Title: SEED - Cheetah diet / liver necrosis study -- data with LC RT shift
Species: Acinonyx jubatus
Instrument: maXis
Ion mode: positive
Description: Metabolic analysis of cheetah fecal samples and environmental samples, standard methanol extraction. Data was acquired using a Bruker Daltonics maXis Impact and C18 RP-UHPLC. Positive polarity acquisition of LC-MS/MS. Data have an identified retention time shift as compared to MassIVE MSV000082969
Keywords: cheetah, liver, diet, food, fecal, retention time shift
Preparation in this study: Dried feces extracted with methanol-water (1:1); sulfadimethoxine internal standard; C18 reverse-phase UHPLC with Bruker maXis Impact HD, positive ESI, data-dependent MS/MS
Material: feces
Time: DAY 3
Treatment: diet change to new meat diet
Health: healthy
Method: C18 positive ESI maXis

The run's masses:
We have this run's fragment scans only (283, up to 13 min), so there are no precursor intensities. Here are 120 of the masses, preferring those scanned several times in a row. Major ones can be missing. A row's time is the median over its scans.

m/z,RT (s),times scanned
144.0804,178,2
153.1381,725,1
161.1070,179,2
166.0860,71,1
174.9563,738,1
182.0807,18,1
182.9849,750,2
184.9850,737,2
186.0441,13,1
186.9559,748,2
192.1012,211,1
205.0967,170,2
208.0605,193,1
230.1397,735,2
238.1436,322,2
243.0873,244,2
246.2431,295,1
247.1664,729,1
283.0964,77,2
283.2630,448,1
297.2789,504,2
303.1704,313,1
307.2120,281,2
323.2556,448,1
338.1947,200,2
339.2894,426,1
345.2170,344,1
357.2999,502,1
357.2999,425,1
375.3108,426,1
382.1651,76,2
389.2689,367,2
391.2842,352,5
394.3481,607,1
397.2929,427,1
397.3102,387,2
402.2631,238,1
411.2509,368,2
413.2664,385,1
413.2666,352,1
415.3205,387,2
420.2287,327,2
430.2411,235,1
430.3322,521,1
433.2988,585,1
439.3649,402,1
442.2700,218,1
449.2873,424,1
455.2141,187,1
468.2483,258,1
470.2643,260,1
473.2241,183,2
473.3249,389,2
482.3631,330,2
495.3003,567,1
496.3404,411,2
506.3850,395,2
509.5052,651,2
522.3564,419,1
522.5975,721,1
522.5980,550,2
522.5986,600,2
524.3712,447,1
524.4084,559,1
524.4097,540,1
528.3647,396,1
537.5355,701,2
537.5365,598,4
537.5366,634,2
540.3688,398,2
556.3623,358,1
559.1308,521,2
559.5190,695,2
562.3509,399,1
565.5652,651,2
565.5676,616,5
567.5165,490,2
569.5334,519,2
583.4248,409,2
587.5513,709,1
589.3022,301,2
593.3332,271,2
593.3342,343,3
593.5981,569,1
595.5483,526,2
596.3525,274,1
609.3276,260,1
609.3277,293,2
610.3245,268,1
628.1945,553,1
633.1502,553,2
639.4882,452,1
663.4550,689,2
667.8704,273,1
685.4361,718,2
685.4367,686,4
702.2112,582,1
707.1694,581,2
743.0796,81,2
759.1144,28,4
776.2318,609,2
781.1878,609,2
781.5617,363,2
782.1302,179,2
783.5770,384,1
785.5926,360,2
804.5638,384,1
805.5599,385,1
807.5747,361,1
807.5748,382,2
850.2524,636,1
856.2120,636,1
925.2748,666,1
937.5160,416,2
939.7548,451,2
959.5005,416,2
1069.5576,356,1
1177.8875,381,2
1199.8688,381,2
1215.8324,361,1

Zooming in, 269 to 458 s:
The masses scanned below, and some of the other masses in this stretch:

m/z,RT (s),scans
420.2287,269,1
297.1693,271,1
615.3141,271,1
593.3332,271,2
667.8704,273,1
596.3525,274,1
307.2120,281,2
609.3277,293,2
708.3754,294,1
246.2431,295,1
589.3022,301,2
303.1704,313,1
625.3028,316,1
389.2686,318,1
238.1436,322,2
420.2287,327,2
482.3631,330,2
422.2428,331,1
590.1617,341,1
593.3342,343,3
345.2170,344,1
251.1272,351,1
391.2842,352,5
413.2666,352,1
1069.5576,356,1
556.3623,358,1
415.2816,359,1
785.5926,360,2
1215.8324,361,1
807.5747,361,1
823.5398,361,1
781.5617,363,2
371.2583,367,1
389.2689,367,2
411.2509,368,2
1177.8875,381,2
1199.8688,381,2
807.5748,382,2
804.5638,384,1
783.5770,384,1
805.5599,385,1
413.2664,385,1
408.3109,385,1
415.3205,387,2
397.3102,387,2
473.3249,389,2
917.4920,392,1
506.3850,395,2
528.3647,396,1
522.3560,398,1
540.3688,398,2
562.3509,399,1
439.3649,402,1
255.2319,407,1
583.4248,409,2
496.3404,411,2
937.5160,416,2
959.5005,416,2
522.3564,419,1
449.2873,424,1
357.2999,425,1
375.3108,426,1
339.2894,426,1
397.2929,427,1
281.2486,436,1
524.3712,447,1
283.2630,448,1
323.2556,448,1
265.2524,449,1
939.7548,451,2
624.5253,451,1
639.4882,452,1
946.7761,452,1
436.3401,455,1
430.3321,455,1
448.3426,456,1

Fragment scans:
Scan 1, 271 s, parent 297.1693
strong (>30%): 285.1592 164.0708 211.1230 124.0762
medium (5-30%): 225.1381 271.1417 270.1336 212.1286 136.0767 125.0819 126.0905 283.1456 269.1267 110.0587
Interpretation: Small ions: 125.0819 C5H9N4+, 124.0762 C7H10NO+. No formula scored well. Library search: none.

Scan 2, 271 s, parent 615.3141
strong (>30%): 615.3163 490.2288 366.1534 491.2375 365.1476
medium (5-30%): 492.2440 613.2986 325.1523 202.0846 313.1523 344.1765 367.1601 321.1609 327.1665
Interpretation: [M+Na]+ of C33H44N4O6; best candidate, uncertain: Urobilinogen, CCC1=C(C)C(Cc2[nH]c(Cc3[nH]c(CC4NC(=O)C(C)=C4CC)c(C)c3CCC(=O)O)c(CCC(=O)O)c2C)NC1=O. (p = 0.61). Class: Tetrapyrroles and derivatives.
Chance of each structure for C33H44N4O6 [M+Na]+: Urobilinogen, CCC1=C(C)C(Cc2[nH]c(Cc3[nH]c(CC4NC(=O)C(C)=C4CC)c(C)c3CCC(=O)O)c(CCC(=O)O)c2C)NC1=O: 61%; CCC1=C(C)C(Cc2[nH]c(Cc3[nH]c(CC4NC(=O)C(CC)=C4C)c(C)c3CCC(=O)O)c(CCC(=O)O)c2C)NC1=O: 5%; none of these: 34%
Peak formulas, by exact mass: m/z 615.3163 C33H44N4NaO6+ (precursor); m/z 492.2440 C26H35N3NaO5+ loss of C7H9NO; m/z 491.2375 C28H36NaO6+ loss of C5H8N4; m/z 490.2288 C26H33N3NaO5+ loss of C7H11NO; m/z 313.1523 C16H22N2NaO3+; m/z 202.0846 C10H10N4O+•

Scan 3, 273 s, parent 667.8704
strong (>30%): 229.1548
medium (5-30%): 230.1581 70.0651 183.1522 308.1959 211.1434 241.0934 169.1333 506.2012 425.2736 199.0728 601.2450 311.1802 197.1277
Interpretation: Small ions: 169.1333 C9H17N2O+, 70.0651 C4H8N+. No formula scored well. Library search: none.

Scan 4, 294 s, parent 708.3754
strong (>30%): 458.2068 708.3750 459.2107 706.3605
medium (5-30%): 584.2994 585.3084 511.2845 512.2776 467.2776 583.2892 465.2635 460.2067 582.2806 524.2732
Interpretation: Tentative formulas, best first: C40H54NO10+, score 0.39. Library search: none.

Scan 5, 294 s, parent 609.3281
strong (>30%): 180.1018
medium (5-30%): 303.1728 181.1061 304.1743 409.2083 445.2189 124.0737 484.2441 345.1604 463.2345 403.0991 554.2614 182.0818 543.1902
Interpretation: Ion C33H45N4O7+, likely [M+H]+ of C33H44N4O7; structure open. (p = 0.84). Class: Tetrapyrroles and derivatives.
Peak formulas, by exact mass: m/z 484.2441 C26H34N3O6+ loss of C7H11NO; m/z 409.2083 C19H29N4O6+; m/z 345.1604 C22H21N2O2+; m/z 303.1728 C22H23O+; m/z 182.0818 C9H12NO3+; m/z 180.1018 C10H14NO2+

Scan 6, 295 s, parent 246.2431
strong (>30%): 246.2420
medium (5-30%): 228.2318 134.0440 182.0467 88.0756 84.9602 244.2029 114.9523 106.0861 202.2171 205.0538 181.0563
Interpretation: Best ion formula, uncertain: C14H32NO2+.

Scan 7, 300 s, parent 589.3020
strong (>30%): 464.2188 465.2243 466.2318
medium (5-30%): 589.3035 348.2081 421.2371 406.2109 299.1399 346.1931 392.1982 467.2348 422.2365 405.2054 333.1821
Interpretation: Ion C33H41N4O6+, likely [M+H]+ of C33H40N4O6; structure open. (p = 0.87). Class: Tetrapyrroles and derivatives.
Chance of each structure for C33H40N4O6 [M+H]+: CC=C1C(=CC2=NC(=Cc3[nH]c(CC4NC(=O)C(CC)=C4C)c(C)c3CCC(=O)O)C(CCC(=O)O)=C2C)NC(=O)C1C (in silico): 13%; none of these: 87%
Peak formulas, by exact mass: m/z 589.3035 C33H41N4O6+ (precursor); m/z 466.2318 C26H32N3O5+ loss of C7H9NO; m/z 406.2109 C24H28N3O3+ loss of C9H13NO3; m/z 405.2054 C26H29O4+ loss of C7H12N4O2; m/z 346.1931 C24H26O2+•; m/z 333.1821 C18H25N2O4+; m/z 299.1399 C17H19N2O3+

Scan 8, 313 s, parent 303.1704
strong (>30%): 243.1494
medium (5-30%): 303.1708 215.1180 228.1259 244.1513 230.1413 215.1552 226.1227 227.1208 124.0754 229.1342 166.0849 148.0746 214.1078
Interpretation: Tentatively CCC1=C(C)C(=O)NC1=Cc1[nH]c(C)c(CCC(=O)O)c1C or a related isomer (C17H22N2O3, [M+H]+). (p = 0.51). Class: Tetrapyrroles and derivatives.
Chance of each structure for C17H22N2O3 [M+H]+: CCC1=C(C)C(=O)NC1=Cc1[nH]c(C)c(CCC(=O)O)c1C: 20%; CCC1=C(CC)C(=Cc2[nH]cc(CCC(=O)O)c2C)NC1=O: 4%; CCC1=C(C)C(=O)NC1=Cc1cc(C)c(CCCC(=O)O)[nH]1: 3%; none of these: 73%
Peak formulas, by exact mass: m/z 303.1708 C17H23N2O3+ (precursor); m/z 243.1494 C15H19N2O+ loss of C2H4O2; m/z 230.1413 C14H18N2O+•; m/z 229.1342 C14H17N2O+ loss of C3H6O2; m/z 228.1259 C14H16N2O+•; m/z 226.1227 C15H16NO+ loss of C2H7NO2; m/z 215.1180 C13H15N2O+ loss of C4H8O2; m/z 148.0746 C9H10NO+ loss of C8H13NO2; m/z 124.0754 C7H10NO+ loss of C10H13NO2

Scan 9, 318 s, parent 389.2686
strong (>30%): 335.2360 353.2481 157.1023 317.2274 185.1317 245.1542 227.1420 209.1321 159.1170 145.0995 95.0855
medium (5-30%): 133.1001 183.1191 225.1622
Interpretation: Likely 7-Ketodeoxycholic acid, CC(CCC(=O)O)C1CCC2C3C(=O)CC4CC(O)CCC4(C)C3CC(O)C12C (C24H38O5, [M+H-H2O]+). (p = 0.74). Class: Steroids and steroid derivatives.
Chance of each structure: 7-Ketodeoxycholic acid, CC(CCC(=O)O)C1CCC2C3C(=O)CC4CC(O)CCC4(C)C3CC(O)C12C as [M+H-H2O]+: 74%; 9(11),(5beta)-Cholenic acid-3alpha-ol-12-one, CC(CCC(=O)O)C1CCC2C3CCC4CC(O)CCC4(C)C3=CC(=O)C12C as [M+H]+: 4%; none of these: 22%
Peak formulas, by exact mass: m/z 353.2481 C24H33O2+ loss of 2 H2O; m/z 335.2360 C24H31O+ loss of 3 H2O; m/z 317.2274 C24H29+; m/z 245.1542 C16H21O2+ loss of C8H16O2; m/z 227.1420 C16H19O+ loss of C8H18O3; m/z 225.1622 C17H21+ loss of C7H16O4; m/z 209.1321 C16H17+; m/z 185.1317 C14H17+; m/z 159.1170 C12H15+; m/z 133.1001 C10H13+; m/z 95.0855 C7H11+

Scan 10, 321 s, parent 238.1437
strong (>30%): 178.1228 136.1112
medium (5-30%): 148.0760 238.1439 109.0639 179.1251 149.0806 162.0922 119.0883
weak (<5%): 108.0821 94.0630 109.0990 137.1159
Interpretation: Ion C13H20NO3+, likely [M+H]+ of C13H19NO3; structure open. (p = 0.85).
Peak formulas, by exact mass: m/z 238.1439 C13H20NO3+ (precursor); m/z 178.1228 C11H16NO+ loss of C2H4O2; m/z 148.0760 C9H10NO+ loss of C4H10O2; m/z 136.1112 C9H14N+ loss of C4H6O3; m/z 109.0639 C7H9O+ loss of C6H11NO2

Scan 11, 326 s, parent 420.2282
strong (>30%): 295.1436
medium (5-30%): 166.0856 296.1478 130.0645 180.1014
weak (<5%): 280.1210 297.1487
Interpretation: Best ion formula, uncertain: C25H30N3O3+. (p = 0.61).
Peak formulas, by exact mass: m/z 295.1436 C18H19N2O2+ loss of C7H11NO; m/z 180.1014 C10H14NO2+; m/z 166.0856 C9H12NO2+; m/z 130.0645 C9H8N+

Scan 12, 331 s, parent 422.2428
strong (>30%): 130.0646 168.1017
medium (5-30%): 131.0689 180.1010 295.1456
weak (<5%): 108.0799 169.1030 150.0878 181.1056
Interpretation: Ion C25H32N3O3+, likely [M+H]+ of C25H31N3O3; structure open. (p = 0.90).
Peak formulas, by exact mass: m/z 180.1010 C10H14NO2+; m/z 168.1017 C9H14NO2+; m/z 130.0646 C9H8N+; m/z 108.0799 C7H10N+

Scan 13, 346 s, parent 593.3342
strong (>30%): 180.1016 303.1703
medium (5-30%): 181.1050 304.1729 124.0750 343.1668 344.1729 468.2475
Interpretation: [M+H]+ of C33H44N4O6; best candidate, uncertain: Urobilinogen, CCC1=C(C)C(Cc2[nH]c(Cc3[nH]c(CC4NC(=O)C(C)=C4CC)c(C)c3CCC(=O)O)c(CCC(=O)O)c2C)NC1=O. (p = 0.65). Class: Tetrapyrroles and derivatives.
Chance of each structure for C33H44N4O6 [M+H]+: Urobilinogen, CCC1=C(C)C(Cc2[nH]c(Cc3[nH]c(CC4NC(=O)C(C)=C4CC)c(C)c3CCC(=O)O)c(CCC(=O)O)c2C)NC1=O: 65%; CCC1=C(C)C(Cc2[nH]c(Cc3[nH]c(CC4NC(=O)C(CC)=C4C)c(C)c3CCC(=O)O)c(CCC(=O)O)c2C)NC1=O: 6%; none of these: 29%
Peak formulas, by exact mass: m/z 468.2475 C26H34N3O5+ loss of C7H11NO; m/z 303.1703 C17H23N2O3+; m/z 180.1016 C10H14NO2+; m/z 124.0750 C7H10NO+

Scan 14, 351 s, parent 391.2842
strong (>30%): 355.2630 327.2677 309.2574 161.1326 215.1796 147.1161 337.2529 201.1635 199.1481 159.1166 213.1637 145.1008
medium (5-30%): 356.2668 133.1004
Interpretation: C24H38O4, seen as [M+H]+. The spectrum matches 12-Ketolithocholic acid, OC(=O)CCC(C)C1CCC2C3CCC4CC(O)CCC4(C)C3CC(=O)C12C (MSI level 2). Class: Steroids and steroid derivatives.
Peak formulas, by exact mass: m/z 355.2630 C24H35O2+ loss of 2 H2O; m/z 337.2529 C24H33O+ loss of 3 H2O; m/z 327.2677 C23H35O+ loss of CH2O2 + H2O; m/z 309.2574 C23H33+; m/z 215.1796 C16H23+ loss of C8H16O4; m/z 213.1637 C16H21+ loss of C8H18O4; m/z 201.1635 C15H21+ loss of C9H18O4; m/z 199.1481 C15H19+ loss of C9H20O4; m/z 161.1326 C12H17+; m/z 159.1166 C12H15+; m/z 147.1161 C11H15+; m/z 145.1008 C11H13+; m/z 133.1004 C10H13+

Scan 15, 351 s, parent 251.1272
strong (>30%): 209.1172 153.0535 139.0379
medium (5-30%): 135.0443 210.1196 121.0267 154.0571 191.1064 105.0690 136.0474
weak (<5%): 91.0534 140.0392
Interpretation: Ion C14H19O4+, likely [M+H]+ of C14H18O4; structure open. (p = 0.79).
Peak formulas, by exact mass: m/z 209.1172 C12H17O3+ loss of C2H2O; m/z 191.1064 C12H15O2+ loss of C2H4O2; m/z 153.0535 C8H9O3+ loss of C6H10O; m/z 139.0379 C7H7O3+ loss of C7H12O; m/z 135.0443 C8H7O2+ loss of C6H12O2; m/z 105.0690 C8H9+ loss of C6H10O4

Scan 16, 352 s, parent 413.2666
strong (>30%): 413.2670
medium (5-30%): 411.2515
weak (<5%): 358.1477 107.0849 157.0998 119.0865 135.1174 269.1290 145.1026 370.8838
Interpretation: Elutes with scan 14, and the two masses fit one molecule, C24H38O4, as [M+H]+ there and [M+Na]+ here. So this ion is probably C24H38NaO4+.

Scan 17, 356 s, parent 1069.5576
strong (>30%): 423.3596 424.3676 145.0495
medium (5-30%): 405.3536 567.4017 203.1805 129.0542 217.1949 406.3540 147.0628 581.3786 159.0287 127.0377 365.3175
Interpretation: Likely Soyasaponin bg, CC1=C(O)C(=O)CC(OC2CC(C)(C)CC3C4=CCC5C6(C)CCC(OC7OC(C(=O)O)C(O)C(O)C7OC7OC(CO)C(O)C(O)C7OC7OC(C)C(O)C(O)C7O)C(C)(CO)C6CCC5(C)C4(C)CCC23C)O1 or a close isomer (C54H84O21, [M+H]+). (p = 0.71).
Peak formulas, by exact mass: m/z 424.3676 C30H48O+•; m/z 423.3596 C30H47O+; m/z 217.1949 C16H25+; m/z 159.0287 C6H7O5+; m/z 145.0495 C6H9O4+; m/z 129.0542 C6H9O3+

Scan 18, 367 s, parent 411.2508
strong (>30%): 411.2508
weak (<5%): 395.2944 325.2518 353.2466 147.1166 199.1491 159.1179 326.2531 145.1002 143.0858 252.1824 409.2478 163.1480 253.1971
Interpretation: Ion C24H36NaO4+, likely [M+Na]+ of C24H36O4; structure open.

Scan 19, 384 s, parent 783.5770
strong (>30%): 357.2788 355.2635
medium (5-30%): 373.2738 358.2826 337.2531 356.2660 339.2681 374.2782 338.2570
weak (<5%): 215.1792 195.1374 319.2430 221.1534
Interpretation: Tentatively CC(CCC(=O)O)C1CCC2C3C(O)CC4CC(OC(=O)CCC(C)C5CCC6C7C(O)CC8CC(O)CCC8(C)C7CC(O)C56C)CCC4(C)C3CCC12C or a related isomer (C48H78O8, [M+H]+). (p = 0.52).
Chance of each structure for C48H78O8 [M+H]+: CC(CCC(=O)O)C1CCC2C3C(O)CC4CC(OC(=O)CCC(C)C5CCC6C7C(O)CC8CC(O)CCC8(C)C7CC(O)C56C)CCC4(C)C3CCC12C: 38%; CC(CCC(=O)OC1CCC2(C)C(C1)CC(O)C1C2CC(O)C2(C)C(C(C)CCC(=O)O)CCC12)C1CCC2C3CCC4CC(O)CCC4(C)C3CC(O)C12C: 10%; CC(CCC(=O)OC1CCC2(C)C(C1)CC(O)C1C2CC(O)C2(C)C(C(C)CCC(=O)O)CCC12)C1CCC2C3C(O)CC4CC(O)CCC4(C)C3CCC12C: 7%; none of these: 45%
Peak formulas, by exact mass: m/z 373.2738 C24H37O3+; m/z 357.2788 C24H37O2+; m/z 355.2635 C24H35O2+; m/z 339.2681 C24H35O+; m/z 337.2531 C24H33O+

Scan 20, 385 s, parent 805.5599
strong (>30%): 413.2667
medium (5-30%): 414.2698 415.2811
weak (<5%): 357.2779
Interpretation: Comes out with scan 19, and the two masses fit one molecule, C48H78O8, as [M+H]+ there and [M+Na]+ here. Tentatively CC(CCC(=O)O)C1CCC2C3C(O)CC4CC(OC(=O)CCC(C)C5CCC6C7C(O)CC8CC(O)CCC8(C)C7CC(O)C56C)CCC4(C)C3CCC12C or a related isomer (C48H78O8, [M+Na]+). Another ion of the same compound would help confirm this. (p = 0.51).
Peak formulas, by exact mass: m/z 415.2811 C24H40NaO4+

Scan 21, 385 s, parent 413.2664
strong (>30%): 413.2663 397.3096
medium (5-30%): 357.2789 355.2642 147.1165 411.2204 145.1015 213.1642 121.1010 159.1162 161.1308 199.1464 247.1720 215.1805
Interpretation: Ion C24H38NaO4+, likely [M+Na]+ of C24H38O4; structure open. (p = 0.74). Class: Steroids and steroid derivatives.
Chance of each structure for C24H38O4 [M+Na]+: Apocholic acid, CC(CCC(=O)O)C1CCC2=C3CCC4CC(O)CCC4(C)C3CC(O)C21C: 29%; 7alpha,12alpha-Dihydroxy-5beta-chol-2-en-24-oic Acid, CC(CCC(=O)O)C1CCC2C3C(O)CC4CC=CCC4(C)C3CC(O)C12C: 5%; none of these: 66%
Peak formulas, by exact mass: m/z 413.2663 C24H38NaO4+ (precursor); m/z 355.2642 C24H35O2+; m/z 213.1642 C16H21+; m/z 159.1162 C12H15+; m/z 147.1165 C11H15+; m/z 145.1015 C11H13+; m/z 121.1010 C9H13+

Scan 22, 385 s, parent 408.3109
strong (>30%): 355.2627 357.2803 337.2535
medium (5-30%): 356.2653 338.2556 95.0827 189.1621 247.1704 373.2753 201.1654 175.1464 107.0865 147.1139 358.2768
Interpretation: Comes out with scan 21, and the two masses fit one molecule, C24H38O4, as [M+Na]+ there and [M+NH4]+ here. So this ion is probably C24H42NO4+.

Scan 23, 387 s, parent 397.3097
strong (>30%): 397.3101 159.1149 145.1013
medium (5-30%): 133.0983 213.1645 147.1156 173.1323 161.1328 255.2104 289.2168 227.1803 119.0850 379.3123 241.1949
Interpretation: Ion C27H41O2+, likely [M+H-2H2O]+ of C27H44O4; structure open. (p = 0.75).
Peak formulas, by exact mass: m/z 397.3101 C27H41O2+ (precursor); m/z 289.2168 C19H29O2+ loss of C8H12; m/z 255.2104 C19H27+ loss of C8H14O2; m/z 241.1949 C18H25+ loss of C9H16O2; m/z 227.1803 C17H23+ loss of C10H18O2; m/z 213.1645 C16H21+ loss of C11H20O2; m/z 173.1323 C13H17+; m/z 161.1328 C12H17+; m/z 147.1156 C11H15+; m/z 145.1013 C11H13+; m/z 119.0850 C9H11+

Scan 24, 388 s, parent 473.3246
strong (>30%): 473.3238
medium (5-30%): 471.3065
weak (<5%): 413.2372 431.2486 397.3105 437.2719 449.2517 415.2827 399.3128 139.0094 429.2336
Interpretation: Best ion formula, uncertain: C27H46NaO5+.

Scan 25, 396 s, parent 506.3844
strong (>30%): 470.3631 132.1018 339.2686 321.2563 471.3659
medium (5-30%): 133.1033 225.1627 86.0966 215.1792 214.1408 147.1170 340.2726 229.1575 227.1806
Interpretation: Likely leucinodeoxycholic acid, CC(C)CC(NC(=O)CCC(C)C1CCC2C3CCC4CC(O)CCC4(C)C3CC(O)C12C)C(=O)O or a close isomer (C30H51NO5, [M+H]+).

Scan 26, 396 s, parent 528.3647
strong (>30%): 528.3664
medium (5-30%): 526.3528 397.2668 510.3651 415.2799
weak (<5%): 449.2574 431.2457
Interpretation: Ion formula C30H51NNaO5+; adduct and structure open. A better scan would help confirm this.

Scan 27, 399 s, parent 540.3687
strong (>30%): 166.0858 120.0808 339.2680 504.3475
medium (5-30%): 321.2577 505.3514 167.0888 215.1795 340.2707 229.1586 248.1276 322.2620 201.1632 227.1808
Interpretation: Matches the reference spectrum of Phe-DCA. Formula C33H49NO5, ion [M+H]+, structure CC(CCC(=O)NC(Cc1ccccc1)C(=O)O)C1CCC2C3CCC4CC(O)CCC4(C)C3CC(O)C12C. Could also be Phenylalanine conjugated chenodeoxycholic acid (CC(CCC(=O)NC(Cc1ccccc1)C(=O)O)C1CCC2C3C(O)CC4CC(O)CCC4(C)C3CCC12C).
Peak formulas, by exact mass: m/z 504.3475 C33H46NO3+ loss of 2 H2O; m/z 339.2680 C24H35O+; m/z 321.2577 C24H33+; m/z 248.1276 C14H18NO3+; m/z 229.1586 C16H21O+; m/z 215.1795 C16H23+; m/z 201.1632 C15H21+; m/z 166.0858 C9H12NO2+; m/z 120.0808 C8H10N+

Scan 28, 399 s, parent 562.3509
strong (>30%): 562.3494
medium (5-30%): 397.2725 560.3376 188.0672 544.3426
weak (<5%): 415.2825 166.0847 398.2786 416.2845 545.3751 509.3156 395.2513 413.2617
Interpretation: Comes out with scan 27, and together they fit one molecule, C33H49NO5, as [M+H]+ there and [M+Na]+ here. That would make the ion C33H49NNaO5+.

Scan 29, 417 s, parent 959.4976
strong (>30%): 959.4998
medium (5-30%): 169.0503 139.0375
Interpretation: Best ion formula, uncertain: C49H76NaO17+. Another ion of the same compound would help confirm this.

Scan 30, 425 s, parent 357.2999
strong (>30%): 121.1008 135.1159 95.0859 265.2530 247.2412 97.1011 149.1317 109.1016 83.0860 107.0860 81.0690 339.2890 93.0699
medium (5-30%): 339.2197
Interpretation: C21H40O4, seen as [M+H]+: MG 18:1. The chain is known only by its carbons and double bonds. Compound class: monoacylglycerol.
Peak formulas, by exact mass: m/z 339.2890 C21H39O3+ loss of H2O; m/z 265.2530 C18H33O+ loss of C3H8O3; m/z 247.2412 C18H31+; m/z 149.1317 C11H17+; m/z 135.1159 C10H15+; m/z 121.1008 C9H13+; m/z 109.1016 C8H13+; m/z 107.0860 C8H11+; m/z 97.1011 C7H13+; m/z 95.0859 C7H11+; m/z 93.0699 C7H9+; m/z 83.0860 C6H11+; m/z 81.0690 C6H9+

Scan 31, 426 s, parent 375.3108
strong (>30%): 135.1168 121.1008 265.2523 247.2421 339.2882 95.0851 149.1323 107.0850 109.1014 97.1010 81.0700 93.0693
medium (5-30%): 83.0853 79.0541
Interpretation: Probably MG 18:0;O, C21H42O5, as [M+H]+. (p = 0.85).
Peak formulas, by exact mass: m/z 339.2882 C21H39O3+ loss of 2 H2O; m/z 265.2523 C18H33O+; m/z 247.2421 C18H31+; m/z 149.1323 C11H17+; m/z 135.1168 C10H15+; m/z 121.1008 C9H13+; m/z 109.1014 C8H13+; m/z 107.0850 C8H11+; m/z 97.1010 C7H13+; m/z 95.0851 C7H11+; m/z 93.0693 C7H9+; m/z 83.0853 C6H11+; m/z 81.0700 C6H9+; m/z 79.0541 C6H7+

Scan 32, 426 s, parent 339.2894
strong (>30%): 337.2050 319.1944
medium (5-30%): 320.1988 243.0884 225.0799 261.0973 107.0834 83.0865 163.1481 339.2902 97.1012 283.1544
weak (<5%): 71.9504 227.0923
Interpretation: Appears at about the same time as scan 30, and the two masses fit one molecule, C21H40O4, as [M+H]+ there and [M+H-H2O]+ here. That would make the ion C21H39O3+.

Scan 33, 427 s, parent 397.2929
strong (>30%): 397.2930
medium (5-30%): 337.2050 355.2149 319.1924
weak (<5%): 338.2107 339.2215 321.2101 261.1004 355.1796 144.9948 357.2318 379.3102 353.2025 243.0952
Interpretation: Appears at about the same time as scan 31, and the two masses fit one molecule, C21H42O5, as [M+H]+ there and [M+Na]+ here. That would make the ion C21H42NaO5+.

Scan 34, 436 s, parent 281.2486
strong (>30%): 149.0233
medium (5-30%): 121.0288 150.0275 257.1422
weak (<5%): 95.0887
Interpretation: Best ion formula, uncertain: C18H33O2+. A better scan would help confirm this. Some main peaks are unassigned, so the spectrum may be mixed.

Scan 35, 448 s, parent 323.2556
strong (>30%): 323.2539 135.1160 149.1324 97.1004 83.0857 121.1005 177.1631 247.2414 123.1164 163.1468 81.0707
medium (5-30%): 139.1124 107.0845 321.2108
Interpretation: Best ion formula, uncertain: C18H36NaO3+. (p = 0.75).
Chance of each structure for C18H36O3 [M+Na]+: 18-hydroxyoctadecanoic acid, O=C(O)CCCCCCCCCCCCCCCCCO: 24%; 10(S)-Hydroxyoctadecanoic acid, CCCCCCCCC(O)CCCCCCCCC(=O)O: 11%; 9-hydroxy-octadecanoate, CCCCCCCCCC(O)CCCCCCCC(=O)O: 4%; 11-Hydroxystearic acid, CCCCCCCC(O)CCCCCCCCCC(=O)O: 4%; none of these: 57%
Peak formulas, by exact mass: m/z 323.2539 C18H36NaO3+ (precursor); m/z 247.2414 C18H31+; m/z 177.1631 C13H21+; m/z 149.1324 C11H17+; m/z 139.1124 C9H15O+; m/z 135.1160 C10H15+; m/z 123.1164 C9H15+; m/z 121.1005 C9H13+; m/z 107.0845 C8H11+; m/z 97.1004 C7H13+; m/z 83.0857 C6H11+

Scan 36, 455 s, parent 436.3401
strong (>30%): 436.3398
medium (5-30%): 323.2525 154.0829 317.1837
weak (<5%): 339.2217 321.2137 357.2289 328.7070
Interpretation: Ion formula C24H47NNaO4+; adduct and structure open. Another ion of the same compound would help confirm this.

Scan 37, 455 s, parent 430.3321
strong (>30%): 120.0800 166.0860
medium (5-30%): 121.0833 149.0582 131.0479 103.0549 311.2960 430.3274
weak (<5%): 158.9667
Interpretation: Tentatively the lipid FA 18:1 amide of phenylalanine (C27H43NO3, [M+H]+). (p = 0.53).
Peak formulas, by exact mass: m/z 430.3274 C27H44NO3+ (precursor); m/z 166.0860 C9H12NO2+; m/z 131.0479 C9H7O+; m/z 120.0800 C8H10N+; m/z 103.0549 C8H7+

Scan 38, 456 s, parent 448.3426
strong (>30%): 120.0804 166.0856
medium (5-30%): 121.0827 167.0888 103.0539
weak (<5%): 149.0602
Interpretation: Ion formula C27H46NO4+; adduct and structure open. (p = 1.00). Class: Carboxylic acids and derivatives.
Peak formulas, by exact mass: m/z 166.0856 C9H12NO2+; m/z 149.0602 C9H9O2+; m/z 120.0804 C8H10N+; m/z 103.0539 C8H7+

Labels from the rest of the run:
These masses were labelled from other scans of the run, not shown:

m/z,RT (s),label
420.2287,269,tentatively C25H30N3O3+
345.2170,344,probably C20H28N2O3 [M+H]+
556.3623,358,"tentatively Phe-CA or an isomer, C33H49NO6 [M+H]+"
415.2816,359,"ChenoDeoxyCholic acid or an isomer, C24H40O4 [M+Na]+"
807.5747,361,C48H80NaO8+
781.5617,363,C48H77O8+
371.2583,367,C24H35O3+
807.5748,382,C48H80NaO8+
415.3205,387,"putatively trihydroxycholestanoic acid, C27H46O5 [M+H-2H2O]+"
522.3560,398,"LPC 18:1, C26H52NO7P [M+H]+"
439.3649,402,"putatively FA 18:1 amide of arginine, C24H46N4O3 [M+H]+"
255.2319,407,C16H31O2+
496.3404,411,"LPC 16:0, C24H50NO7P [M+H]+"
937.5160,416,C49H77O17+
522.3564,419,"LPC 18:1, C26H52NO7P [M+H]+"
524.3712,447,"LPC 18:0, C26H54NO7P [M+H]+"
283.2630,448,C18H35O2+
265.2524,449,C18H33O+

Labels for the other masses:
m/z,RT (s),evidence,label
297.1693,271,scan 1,unknown
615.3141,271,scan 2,"tentatively Urobilinogen, C33H44N4O6 [M+Na]+"
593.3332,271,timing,probably [M+H]+ of the molecule that gives 615.3141 (tentatively Urobilinogen)
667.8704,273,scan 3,unknown
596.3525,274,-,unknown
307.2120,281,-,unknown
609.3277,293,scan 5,probably C33H44N4O7 [M+H]+
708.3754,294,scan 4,unknown
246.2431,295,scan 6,tentatively C14H32NO2+
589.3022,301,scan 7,probably C33H40N4O6 [M+H]+
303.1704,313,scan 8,"tentatively CCC1=C(C)C(=O)NC1=Cc1[nH]c(C)c(CCC(=O)O)c1C or an isomer, C17H22N2O3 [M+H]+"
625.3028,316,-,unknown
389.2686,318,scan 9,"likely 7-Ketodeoxycholic acid, C24H38O5 [M+H-H2O]+"
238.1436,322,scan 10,probably C13H19NO3 [M+H]+
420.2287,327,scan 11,tentatively C25H30N3O3+
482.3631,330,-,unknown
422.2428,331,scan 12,probably C25H31N3O3 [M+H]+
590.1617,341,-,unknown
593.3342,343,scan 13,"tentatively Urobilinogen, C33H44N4O6 [M+H]+"
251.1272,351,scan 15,probably C14H18O4 [M+H]+
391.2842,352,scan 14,"putatively 12-Ketolithocholic acid, C24H38O4 [M+H]+"
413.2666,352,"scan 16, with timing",probably [M+Na]+ of the molecule that gives 391.2842 (putatively 12-Ketolithocholic acid)
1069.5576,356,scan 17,"likely Soyasaponin bg or an isomer, C54H84O21 [M+H]+"
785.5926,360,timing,probably [2M+H]+ of the molecule that gives 415.2816 (ChenoDeoxyCholic acid or an isomer)
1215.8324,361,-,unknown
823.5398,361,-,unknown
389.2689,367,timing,probably [M+H]+ of the molecule that gives 411.2509 (C24H36O4)
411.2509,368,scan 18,probably C24H36O4 [M+Na]+
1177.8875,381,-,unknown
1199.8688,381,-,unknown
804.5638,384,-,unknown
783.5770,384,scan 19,"tentatively CC(CCC(=O)O)C1CCC2C3C(O)CC4CC(OC(=O)CCC(C)C5CCC6C7C(O)CC8CC(O)CCC8(C)C7CC(O)C56C)CCC4(C)C3CCC12C or an isomer, C48H78O8 [M+H]+"
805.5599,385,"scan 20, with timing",probably [M+Na]+ of the molecule that gives 783.5770 (C48H78O8)
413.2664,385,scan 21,probably C24H38O4 [M+Na]+
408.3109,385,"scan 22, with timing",probably [M+NH4]+ of the molecule that gives 413.2664 (C24H38O4)
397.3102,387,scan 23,probably C27H44O4 [M+H-2H2O]+
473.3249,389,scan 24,tentatively C27H46NaO5+
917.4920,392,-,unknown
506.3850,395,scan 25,"likely leucinodeoxycholic acid or an isomer, C30H51NO5 [M+H]+"
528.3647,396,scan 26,probably C30H51NNaO5+
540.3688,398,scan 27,"putatively Phe-DCA or an isomer, C33H49NO5 [M+H]+"
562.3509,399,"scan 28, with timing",probably [M+Na]+ of the molecule that gives 540.3688 (putatively Phe-DCA or an isomer)
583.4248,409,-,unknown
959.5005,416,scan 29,tentatively C49H76NaO17+
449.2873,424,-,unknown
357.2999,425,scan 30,"putatively MG 18:1, C21H40O4 [M+H]+"
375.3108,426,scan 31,"likely MG 18:0;O, C21H42O5 [M+H]+"
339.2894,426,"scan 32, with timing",probably [M+H-H2O]+ of the molecule that gives 357.2999 (putatively MG 18:1)
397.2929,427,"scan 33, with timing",probably [M+Na]+ of the molecule that gives 375.3108 (likely MG 18:0;O)
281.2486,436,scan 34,tentatively C18H33O2+ (the spectrum may be mixed)
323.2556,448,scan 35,tentatively C18H36NaO3+
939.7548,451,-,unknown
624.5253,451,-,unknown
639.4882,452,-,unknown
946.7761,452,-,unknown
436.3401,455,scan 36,probably C24H47NNaO4+
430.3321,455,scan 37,"tentatively FA 18:1 amide of phenylalanine, C27H43NO3 [M+H]+"
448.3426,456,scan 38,C27H46NO4+

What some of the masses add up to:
- At 271 s, 2 masses probably come from one molecule, tentatively Urobilinogen (C33H44N4O6): 615.3141 [M+Na]+ and 593.3332 [M+H]+.
- At 352 s, 2 masses probably come from one molecule, putatively 12-Ketolithocholic acid (C24H38O4): 391.2842 [M+H]+ and 413.2666 [M+Na]+.
- At 359 s, 2 masses probably come from one molecule, ChenoDeoxyCholic acid or an isomer (C24H40O4): 415.2816 [M+Na]+ and 785.5926 [2M+H]+.
- At 368 s, 2 masses probably come from one molecule, C24H36O4: 411.2509 [M+Na]+ and 389.2689 [M+H]+.
- At 384 s, 2 masses probably come from one molecule, tentatively CC(CCC(=O)O)C1CCC2C3C(O)CC4CC(OC(=O)CCC(C)C5CCC6C7C(O)CC8CC(O)CCC8(C)C7CC(O)C56C)CCC4(C)C3CCC12C or an isomer (C48H78O8): 783.5770 [M+H]+ and 805.5599 [M+Na]+.
- At 385 s, 2 masses probably come from one molecule, C24H38O4: 413.2664 [M+Na]+ and 408.3109 [M+NH4]+.
- At 398 s, 2 masses probably come from one molecule, putatively Phe-DCA or an isomer (C33H49NO5): 540.3688 [M+H]+ and 562.3509 [M+Na]+.
- At 425 s, 2 masses probably come from one molecule, putatively MG 18:1 (C21H40O4): 357.2999 [M+H]+ and 339.2894 [M+H-H2O]+.
- At 426 s, 2 masses probably come from one molecule, likely MG 18:0;O (C21H42O5): 375.3108 [M+H]+ and 397.2929 [M+Na]+.